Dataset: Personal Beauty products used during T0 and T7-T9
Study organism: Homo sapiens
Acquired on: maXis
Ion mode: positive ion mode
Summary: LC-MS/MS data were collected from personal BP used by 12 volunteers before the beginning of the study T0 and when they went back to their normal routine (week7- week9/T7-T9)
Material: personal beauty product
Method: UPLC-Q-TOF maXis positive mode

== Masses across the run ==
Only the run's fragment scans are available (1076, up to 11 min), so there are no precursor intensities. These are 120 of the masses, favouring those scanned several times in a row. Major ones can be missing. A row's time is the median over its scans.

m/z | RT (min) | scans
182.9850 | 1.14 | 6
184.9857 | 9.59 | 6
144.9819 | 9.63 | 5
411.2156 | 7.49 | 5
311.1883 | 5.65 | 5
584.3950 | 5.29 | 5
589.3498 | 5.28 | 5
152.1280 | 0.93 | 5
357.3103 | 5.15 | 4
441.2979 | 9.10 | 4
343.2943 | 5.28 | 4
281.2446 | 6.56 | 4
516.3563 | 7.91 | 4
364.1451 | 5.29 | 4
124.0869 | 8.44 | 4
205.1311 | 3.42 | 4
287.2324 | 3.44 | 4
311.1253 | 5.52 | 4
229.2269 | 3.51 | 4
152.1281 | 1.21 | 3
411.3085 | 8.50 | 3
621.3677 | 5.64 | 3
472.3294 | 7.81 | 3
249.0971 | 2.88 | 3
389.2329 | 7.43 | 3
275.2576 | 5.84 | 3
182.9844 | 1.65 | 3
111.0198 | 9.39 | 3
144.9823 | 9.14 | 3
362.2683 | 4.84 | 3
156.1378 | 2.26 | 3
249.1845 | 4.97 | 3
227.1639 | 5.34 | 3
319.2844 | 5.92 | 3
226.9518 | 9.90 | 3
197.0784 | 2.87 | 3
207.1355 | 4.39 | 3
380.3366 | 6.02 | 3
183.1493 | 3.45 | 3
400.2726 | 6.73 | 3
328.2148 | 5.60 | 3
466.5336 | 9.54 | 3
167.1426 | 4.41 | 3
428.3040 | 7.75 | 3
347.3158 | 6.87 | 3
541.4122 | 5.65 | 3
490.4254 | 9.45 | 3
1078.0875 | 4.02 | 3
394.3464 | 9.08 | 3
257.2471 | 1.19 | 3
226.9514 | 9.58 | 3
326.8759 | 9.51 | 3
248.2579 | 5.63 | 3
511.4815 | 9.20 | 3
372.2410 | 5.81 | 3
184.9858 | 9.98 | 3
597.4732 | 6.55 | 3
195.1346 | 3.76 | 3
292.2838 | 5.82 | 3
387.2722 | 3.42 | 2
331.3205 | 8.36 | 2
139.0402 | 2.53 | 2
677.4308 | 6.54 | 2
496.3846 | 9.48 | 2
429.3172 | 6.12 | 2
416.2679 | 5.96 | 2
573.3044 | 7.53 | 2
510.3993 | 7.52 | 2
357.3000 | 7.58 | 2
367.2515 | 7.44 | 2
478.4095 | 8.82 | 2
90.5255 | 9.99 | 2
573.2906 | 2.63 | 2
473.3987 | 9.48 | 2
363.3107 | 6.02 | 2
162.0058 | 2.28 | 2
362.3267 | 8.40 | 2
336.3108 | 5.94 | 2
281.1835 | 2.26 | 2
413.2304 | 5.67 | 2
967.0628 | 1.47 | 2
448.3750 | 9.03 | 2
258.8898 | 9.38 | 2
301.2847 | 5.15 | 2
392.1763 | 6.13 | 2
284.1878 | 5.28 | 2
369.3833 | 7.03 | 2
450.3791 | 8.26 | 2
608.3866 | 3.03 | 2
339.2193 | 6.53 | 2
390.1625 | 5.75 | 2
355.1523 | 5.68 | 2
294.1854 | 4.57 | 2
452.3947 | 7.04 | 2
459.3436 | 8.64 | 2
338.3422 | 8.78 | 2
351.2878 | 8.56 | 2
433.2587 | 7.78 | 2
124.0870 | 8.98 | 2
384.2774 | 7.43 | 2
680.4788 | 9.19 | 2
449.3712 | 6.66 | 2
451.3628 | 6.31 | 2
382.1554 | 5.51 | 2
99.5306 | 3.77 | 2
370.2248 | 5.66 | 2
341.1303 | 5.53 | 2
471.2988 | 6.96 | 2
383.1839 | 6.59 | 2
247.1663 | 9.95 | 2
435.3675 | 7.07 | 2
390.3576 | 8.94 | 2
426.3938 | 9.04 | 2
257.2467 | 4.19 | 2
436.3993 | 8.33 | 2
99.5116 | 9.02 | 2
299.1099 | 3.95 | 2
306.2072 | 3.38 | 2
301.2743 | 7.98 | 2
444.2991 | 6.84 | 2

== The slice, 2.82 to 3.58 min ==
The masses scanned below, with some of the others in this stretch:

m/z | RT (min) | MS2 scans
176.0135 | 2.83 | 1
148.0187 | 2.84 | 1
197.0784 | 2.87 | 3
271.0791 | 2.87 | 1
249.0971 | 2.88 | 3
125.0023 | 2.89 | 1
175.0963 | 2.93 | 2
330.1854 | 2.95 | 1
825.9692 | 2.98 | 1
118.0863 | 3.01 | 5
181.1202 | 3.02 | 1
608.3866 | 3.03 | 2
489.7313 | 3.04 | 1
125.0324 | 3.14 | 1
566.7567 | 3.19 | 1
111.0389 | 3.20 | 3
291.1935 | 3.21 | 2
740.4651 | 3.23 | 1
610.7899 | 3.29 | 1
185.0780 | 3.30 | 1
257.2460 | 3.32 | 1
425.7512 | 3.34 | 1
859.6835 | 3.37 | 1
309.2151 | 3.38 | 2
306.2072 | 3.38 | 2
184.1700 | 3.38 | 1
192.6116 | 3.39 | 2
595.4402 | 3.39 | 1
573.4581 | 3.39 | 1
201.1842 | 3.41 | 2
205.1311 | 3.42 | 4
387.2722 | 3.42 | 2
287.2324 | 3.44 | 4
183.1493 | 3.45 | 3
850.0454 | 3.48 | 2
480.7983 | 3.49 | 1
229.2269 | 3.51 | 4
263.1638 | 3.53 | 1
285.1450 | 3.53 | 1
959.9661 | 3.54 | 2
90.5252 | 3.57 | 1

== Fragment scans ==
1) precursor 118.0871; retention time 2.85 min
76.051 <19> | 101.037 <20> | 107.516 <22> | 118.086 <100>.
Best ion formula, uncertain: C5H12NO2+. A better scan would help confirm this.

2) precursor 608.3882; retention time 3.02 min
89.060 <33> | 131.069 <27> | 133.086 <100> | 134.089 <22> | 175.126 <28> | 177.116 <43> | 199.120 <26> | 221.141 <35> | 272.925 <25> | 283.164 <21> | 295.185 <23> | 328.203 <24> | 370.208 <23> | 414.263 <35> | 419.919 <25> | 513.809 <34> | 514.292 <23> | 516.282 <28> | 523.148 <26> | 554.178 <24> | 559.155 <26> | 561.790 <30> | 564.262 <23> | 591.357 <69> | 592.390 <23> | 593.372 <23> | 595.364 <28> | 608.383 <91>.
Best ion formula, uncertain: C26H58NO14+.

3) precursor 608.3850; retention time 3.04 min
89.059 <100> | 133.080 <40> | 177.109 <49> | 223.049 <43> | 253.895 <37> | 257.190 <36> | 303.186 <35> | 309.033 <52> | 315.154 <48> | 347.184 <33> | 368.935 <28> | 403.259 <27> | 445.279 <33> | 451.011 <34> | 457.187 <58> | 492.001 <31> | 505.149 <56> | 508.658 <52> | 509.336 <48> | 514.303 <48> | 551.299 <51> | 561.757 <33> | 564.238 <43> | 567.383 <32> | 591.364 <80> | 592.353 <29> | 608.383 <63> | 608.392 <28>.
Best ion formula, uncertain: C26H58NO14+. Some main peaks are unassigned, so the spectrum may be mixed.

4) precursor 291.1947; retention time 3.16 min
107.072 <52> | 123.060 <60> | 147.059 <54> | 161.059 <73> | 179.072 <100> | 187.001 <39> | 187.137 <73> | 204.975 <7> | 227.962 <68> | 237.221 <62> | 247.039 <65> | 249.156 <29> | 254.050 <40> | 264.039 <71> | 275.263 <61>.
Best ion formula, uncertain: C18H27O3+. Some main peaks are unassigned, so the spectrum may be mixed.

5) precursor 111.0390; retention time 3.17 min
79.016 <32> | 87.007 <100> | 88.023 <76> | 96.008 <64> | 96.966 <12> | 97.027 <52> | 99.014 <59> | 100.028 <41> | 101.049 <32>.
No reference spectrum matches. No confident formula.

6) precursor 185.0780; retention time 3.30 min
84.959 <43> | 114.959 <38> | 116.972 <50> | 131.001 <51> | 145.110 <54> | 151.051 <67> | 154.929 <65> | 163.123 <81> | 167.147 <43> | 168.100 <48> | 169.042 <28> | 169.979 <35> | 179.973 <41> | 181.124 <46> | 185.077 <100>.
Best ion formula, uncertain: C7H14NaO4+. The call may need more than this one scan. Some main peaks are unassigned, so the spectrum may be mixed.

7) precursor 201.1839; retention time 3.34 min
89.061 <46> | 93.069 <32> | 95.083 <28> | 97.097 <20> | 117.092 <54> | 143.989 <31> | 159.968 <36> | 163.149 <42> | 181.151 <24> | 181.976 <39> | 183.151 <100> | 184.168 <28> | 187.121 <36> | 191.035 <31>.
Best ion formula, uncertain: C12H25O2+. A better scan would help confirm this. Some main peaks are unassigned, so the spectrum may be mixed.

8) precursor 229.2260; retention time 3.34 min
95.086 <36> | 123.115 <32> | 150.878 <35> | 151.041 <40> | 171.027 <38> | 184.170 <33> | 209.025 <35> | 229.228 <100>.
Composition C13H29N2O+; not identified further. A better scan would help confirm this.

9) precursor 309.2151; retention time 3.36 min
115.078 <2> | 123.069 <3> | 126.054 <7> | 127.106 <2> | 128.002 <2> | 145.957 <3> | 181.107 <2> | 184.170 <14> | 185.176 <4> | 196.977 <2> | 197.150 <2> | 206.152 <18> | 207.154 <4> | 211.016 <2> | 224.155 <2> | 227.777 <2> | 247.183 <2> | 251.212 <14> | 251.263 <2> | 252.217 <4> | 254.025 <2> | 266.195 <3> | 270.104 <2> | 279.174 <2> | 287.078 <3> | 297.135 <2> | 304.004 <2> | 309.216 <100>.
[M+Na]+ of C15H30N2O3, probably carboxymethyl-dimethyl-[3-(octanoylamino)propyl]azanium, CCCCCCCC(=O)NCCC[N+](C)(C)CC(=O)[O-]. (p = 0.73).
Peak formulas, by exact mass:
  184.170 = C11H22NO+
  197.150 = C10H22NaO2+
  251.212 = C15H27N2O+
  309.216 = C15H30N2NaO3+ (precursor)
Possible structures for C15H30N2O3 [M+Na]+ (probability):
  carboxymethyl-dimethyl-[3-(octanoylamino)propyl]azanium, CCCCCCCC(=O)NCCC[N+](C)(C)CC(=O)[O-]: 0.73
  something else: 0.27

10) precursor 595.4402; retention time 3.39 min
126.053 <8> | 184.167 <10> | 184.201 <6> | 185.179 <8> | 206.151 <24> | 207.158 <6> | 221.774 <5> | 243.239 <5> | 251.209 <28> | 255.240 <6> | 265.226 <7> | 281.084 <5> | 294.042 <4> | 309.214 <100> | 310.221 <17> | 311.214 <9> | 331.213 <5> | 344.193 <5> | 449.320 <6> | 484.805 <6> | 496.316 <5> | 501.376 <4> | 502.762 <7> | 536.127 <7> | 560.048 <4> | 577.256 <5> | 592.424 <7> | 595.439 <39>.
Appears at about the same time as scan 9, and together they fit one molecule, C15H30N2O3, as [M+Na]+ there and [2M+Na]+ here. [2M+Na]+ of C15H30N2O3, probably carboxymethyl-dimethyl-[3-(octanoylamino)propyl]azanium, CCCCCCCC(=O)NCCC[N+](C)(C)CC(=O)[O-]. Another ion of the same compound would help confirm this. (p = 0.77).
Peak formulas, by exact mass:
  126.053 = C4H9NNaO2+
  310.221 = C14H32NO6+
  311.214 = C20H27N2O+
  331.213 = C17H31O6+
  449.320 = C25H46NaO5+
  595.439 = C30H60N4NaO6+ (precursor)

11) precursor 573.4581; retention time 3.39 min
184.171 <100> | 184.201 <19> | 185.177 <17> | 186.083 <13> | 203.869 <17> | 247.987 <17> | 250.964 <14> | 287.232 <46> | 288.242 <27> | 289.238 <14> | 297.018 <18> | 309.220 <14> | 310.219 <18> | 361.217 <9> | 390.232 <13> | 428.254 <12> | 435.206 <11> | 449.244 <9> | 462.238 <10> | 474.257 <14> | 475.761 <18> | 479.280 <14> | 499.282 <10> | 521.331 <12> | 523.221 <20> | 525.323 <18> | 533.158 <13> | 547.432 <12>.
Elutes with scan 9, and together they fit one molecule, C15H30N2O3, as [M+Na]+ there and [2M+H]+ here. So this ion is probably C30H61N4O6+.

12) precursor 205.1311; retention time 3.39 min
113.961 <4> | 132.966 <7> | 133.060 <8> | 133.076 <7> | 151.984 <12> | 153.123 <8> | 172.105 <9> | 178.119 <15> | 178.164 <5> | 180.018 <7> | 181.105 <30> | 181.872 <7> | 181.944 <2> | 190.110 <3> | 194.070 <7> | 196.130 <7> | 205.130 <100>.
Best ion formula, uncertain: C10H18N2NaO+. A better scan would help confirm this.

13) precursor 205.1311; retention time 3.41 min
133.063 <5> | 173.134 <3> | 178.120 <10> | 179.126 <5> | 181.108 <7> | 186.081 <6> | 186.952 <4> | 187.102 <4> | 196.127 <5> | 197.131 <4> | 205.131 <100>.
Best ion formula, uncertain: C10H18N2NaO+. A better scan would help confirm this.

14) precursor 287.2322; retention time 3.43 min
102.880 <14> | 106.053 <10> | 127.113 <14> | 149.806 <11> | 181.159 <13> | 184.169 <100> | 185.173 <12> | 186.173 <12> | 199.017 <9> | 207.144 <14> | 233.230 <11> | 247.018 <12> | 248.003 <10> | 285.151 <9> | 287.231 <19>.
Comes out with scan 9, and together they fit one molecule, C15H30N2O3, as [M+Na]+ there and [M+H]+ here. [M+H]+ of C15H30N2O3, probably carboxymethyl-dimethyl-[3-(octanoylamino)propyl]azanium, CCCCCCCC(=O)NCCC[N+](C)(C)CC(=O)[O-]. A better scan would help confirm this. (p = 0.77).
Peak formulas, by exact mass:
  127.113 = C8H15O+
  181.159 = C12H21O+
  184.169 = C11H22NO+
  287.231 = C15H31N2O3+ (precursor)
Possible structures for C15H30N2O3 [M+H]+ (probability):
  carboxymethyl-dimethyl-[3-(octanoylamino)propyl]azanium, CCCCCCCC(=O)NCCC[N+](C)(C)CC(=O)[O-]: 0.77
  something else: 0.23

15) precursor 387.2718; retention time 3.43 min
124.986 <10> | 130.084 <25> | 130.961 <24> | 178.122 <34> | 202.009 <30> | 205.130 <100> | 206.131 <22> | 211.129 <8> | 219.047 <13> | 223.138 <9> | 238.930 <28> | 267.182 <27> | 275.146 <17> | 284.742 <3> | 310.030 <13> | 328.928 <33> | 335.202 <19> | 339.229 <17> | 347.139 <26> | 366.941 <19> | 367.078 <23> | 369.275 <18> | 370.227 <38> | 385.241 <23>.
Composition C20H36N4NaO2+; not identified further. A better scan would help confirm this. Some main peaks are unassigned, so the spectrum may be mixed.

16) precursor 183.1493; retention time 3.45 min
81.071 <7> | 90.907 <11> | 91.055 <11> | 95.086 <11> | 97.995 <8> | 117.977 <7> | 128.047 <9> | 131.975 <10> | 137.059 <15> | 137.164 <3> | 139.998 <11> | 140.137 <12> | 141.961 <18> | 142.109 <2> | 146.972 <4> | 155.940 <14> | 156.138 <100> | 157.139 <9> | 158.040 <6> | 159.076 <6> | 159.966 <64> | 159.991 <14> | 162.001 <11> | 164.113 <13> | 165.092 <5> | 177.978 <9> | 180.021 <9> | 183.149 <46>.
Best ion formula, uncertain: C10H19N2O+.

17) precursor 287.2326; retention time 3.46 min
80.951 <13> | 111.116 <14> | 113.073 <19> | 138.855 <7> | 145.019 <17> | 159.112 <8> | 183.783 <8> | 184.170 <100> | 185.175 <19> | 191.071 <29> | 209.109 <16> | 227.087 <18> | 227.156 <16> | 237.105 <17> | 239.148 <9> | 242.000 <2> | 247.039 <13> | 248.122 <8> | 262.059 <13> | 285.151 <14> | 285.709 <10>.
Appears at about the same time as scan 9, and the two masses fit one molecule, C15H30N2O3, as [M+Na]+ there and [M+H]+ here. So this ion is probably C15H31N2O3+.

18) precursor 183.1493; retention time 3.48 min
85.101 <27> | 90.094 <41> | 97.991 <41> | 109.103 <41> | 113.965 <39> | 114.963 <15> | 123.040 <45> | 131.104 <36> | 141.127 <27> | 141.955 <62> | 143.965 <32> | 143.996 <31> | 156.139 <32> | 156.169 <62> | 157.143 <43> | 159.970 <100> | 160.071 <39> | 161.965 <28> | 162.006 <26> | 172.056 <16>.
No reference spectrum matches. No confident formula. Mass differences fit HCN to 156.139. Fragments with one fitting formula: 85.101 C6H13+.

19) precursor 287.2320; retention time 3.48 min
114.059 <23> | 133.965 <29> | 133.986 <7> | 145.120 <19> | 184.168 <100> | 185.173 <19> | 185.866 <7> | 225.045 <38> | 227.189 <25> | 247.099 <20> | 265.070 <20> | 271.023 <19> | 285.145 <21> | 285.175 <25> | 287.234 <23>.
Appears at about the same time as scan 9, and together they fit one molecule, C15H30N2O3, as [M+Na]+ there and [M+H]+ here. That would make the ion C15H31N2O3+.

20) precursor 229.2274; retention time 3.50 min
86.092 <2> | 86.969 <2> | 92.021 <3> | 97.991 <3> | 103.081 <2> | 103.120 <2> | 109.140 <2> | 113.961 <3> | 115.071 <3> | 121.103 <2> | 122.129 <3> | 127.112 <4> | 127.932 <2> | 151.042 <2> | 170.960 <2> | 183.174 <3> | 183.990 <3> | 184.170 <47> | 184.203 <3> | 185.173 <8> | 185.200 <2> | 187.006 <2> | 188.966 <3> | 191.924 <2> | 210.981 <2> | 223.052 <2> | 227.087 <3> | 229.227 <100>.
[M+H]+ of C13H28N2O, probably N-[3-(dimethylamino)propyl]octanamide, CCCCCCCC(=O)NCCCN(C)C. (p = 0.73). Likely class: Fatty Acyls. A better scan would help confirm this.
Peak formulas, by exact mass:
  127.112 = C8H15O+
  183.174 = C12H23O+ loss of CH6N2
  184.170 = C11H22NO+ loss of C2H7N
  229.227 = C13H29N2O+ (precursor)
Possible structures for C13H28N2O [M+H]+ (probability):
  N-[3-(dimethylamino)propyl]octanamide, CCCCCCCC(=O)NCCCN(C)C: 0.73
  something else: 0.27

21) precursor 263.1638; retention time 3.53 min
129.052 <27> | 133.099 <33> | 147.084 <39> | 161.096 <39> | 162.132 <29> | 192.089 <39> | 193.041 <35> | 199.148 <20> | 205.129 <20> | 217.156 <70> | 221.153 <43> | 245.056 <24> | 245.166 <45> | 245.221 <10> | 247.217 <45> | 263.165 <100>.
Best ion formula, uncertain: C16H23O3+. The call may need more than this one scan. Some main peaks are unassigned, so the spectrum may be mixed.

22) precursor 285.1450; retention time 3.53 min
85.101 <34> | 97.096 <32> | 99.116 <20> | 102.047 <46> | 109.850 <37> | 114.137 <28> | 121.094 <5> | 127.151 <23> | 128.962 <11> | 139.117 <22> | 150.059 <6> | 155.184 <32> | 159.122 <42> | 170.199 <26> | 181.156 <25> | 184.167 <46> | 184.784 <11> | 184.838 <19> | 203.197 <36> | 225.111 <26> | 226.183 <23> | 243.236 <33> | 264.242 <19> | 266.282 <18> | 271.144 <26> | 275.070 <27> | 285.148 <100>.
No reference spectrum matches. No confident formula. Fragments with one fitting formula: 99.116 C7H15+, 85.101 C6H13+.

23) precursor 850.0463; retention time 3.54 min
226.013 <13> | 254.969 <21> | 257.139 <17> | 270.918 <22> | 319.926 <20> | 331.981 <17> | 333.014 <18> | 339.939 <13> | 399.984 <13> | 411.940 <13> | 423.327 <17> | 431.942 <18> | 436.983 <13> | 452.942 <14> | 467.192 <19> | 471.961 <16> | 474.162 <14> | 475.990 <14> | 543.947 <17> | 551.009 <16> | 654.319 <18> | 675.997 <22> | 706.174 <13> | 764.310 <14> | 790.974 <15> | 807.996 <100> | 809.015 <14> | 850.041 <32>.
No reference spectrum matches. No confident formula. Mass differences fit C3H6 to 807.996, C3H9N to 790.974.

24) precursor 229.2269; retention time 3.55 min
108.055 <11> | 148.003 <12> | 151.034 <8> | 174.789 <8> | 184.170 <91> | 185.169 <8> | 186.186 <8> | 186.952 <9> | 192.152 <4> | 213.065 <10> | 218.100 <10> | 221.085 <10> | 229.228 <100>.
[M+H]+ of C13H28N2O, probably N-[3-(dimethylamino)propyl]octanamide, CCCCCCCC(=O)NCCCN(C)C. (p = 0.73). Likely class: Fatty Acyls. A better scan would help confirm this.
Peak formulas, by exact mass:
  184.170 = C11H22NO+ loss of C2H7N
  186.186 = C11H24NO+ loss of C2H5N
  229.228 = C13H29N2O+ (precursor)
Possible structures for C13H28N2O [M+H]+ (probability):
  N-[3-(dimethylamino)propyl]octanamide, CCCCCCCC(=O)NCCCN(C)C: 0.73
  something else: 0.27

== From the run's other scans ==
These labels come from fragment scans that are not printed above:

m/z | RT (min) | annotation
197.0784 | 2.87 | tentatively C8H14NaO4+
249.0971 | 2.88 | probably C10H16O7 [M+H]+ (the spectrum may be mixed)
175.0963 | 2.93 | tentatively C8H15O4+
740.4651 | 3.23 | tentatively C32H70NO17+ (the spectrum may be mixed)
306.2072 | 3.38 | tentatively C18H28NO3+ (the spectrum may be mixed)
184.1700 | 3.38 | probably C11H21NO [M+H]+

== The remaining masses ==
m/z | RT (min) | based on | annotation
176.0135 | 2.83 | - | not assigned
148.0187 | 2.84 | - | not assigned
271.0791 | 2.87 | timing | probably [M+Na]+ of the molecule that gives 249.0971 (C10H16O7)
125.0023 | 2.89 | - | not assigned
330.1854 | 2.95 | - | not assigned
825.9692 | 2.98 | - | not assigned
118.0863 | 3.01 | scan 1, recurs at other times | tentatively C5H12NO2+ (perhaps background, or a peak's tail)
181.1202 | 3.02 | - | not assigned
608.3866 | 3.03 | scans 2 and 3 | tentatively C26H58NO14+
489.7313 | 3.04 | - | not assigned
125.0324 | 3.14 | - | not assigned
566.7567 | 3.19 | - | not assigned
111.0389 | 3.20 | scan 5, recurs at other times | not assigned (perhaps background, or a peak's tail)
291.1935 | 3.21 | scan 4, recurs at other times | tentatively C18H27O3+ (the spectrum may be mixed) (perhaps background, or a peak's tail)
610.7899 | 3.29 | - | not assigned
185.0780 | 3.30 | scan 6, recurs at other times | tentatively C7H14NaO4+ (the spectrum may be mixed) (perhaps background, or a peak's tail)
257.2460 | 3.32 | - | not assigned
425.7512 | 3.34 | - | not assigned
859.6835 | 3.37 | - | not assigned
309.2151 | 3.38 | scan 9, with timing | probably [M+Na]+ of the molecule that gives 287.2324 (C15H30N2O3), usually a lab contaminant
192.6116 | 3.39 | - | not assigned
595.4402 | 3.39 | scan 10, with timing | probably [2M+Na]+ of the molecule that gives 287.2324 (C15H30N2O3), usually a lab contaminant
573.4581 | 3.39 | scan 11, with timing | probably [2M+H]+ of the molecule that gives 287.2324 (C15H30N2O3), usually a lab contaminant
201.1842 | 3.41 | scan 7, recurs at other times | tentatively C12H25O2+ (the spectrum may be mixed) (perhaps background, or a peak's tail)
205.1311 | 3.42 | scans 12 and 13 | tentatively C10H18N2NaO+
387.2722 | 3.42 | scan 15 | probably C20H36N4NaO2+ (the spectrum may be mixed)
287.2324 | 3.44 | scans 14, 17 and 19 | likely carboxymethyl-dimethyl-[3-(octanoylamino)propyl]azanium, C15H30N2O3 [M+H]+, usually a lab contaminant
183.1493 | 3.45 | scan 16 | tentatively C10H19N2O+
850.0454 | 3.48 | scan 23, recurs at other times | not assigned (perhaps background, or a peak's tail)
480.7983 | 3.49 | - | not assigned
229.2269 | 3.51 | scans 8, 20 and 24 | likely N-[3-(dimethylamino)propyl]octanamide, C13H28N2O [M+H]+, usually a lab contaminant
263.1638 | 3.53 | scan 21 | tentatively C16H23O3+ (the spectrum may be mixed)
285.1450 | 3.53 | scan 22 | not assigned
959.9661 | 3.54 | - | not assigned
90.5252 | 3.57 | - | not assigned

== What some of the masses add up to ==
- At 2.88 min, 2 masses probably come from one molecule, C10H16O7: 249.0971 [M+H]+ and 271.0791 [M+Na]+.
- At 3.44 min, 4 masses probably come from one molecule, likely carboxymethyl-dimethyl-[3-(octanoylamino)propyl]azanium (C15H30N2O3), usually a lab contaminant: 287.2324 [M+H]+, 309.2151 [M+Na]+, 573.4581 [2M+H]+ and 595.4402 [2M+Na]+.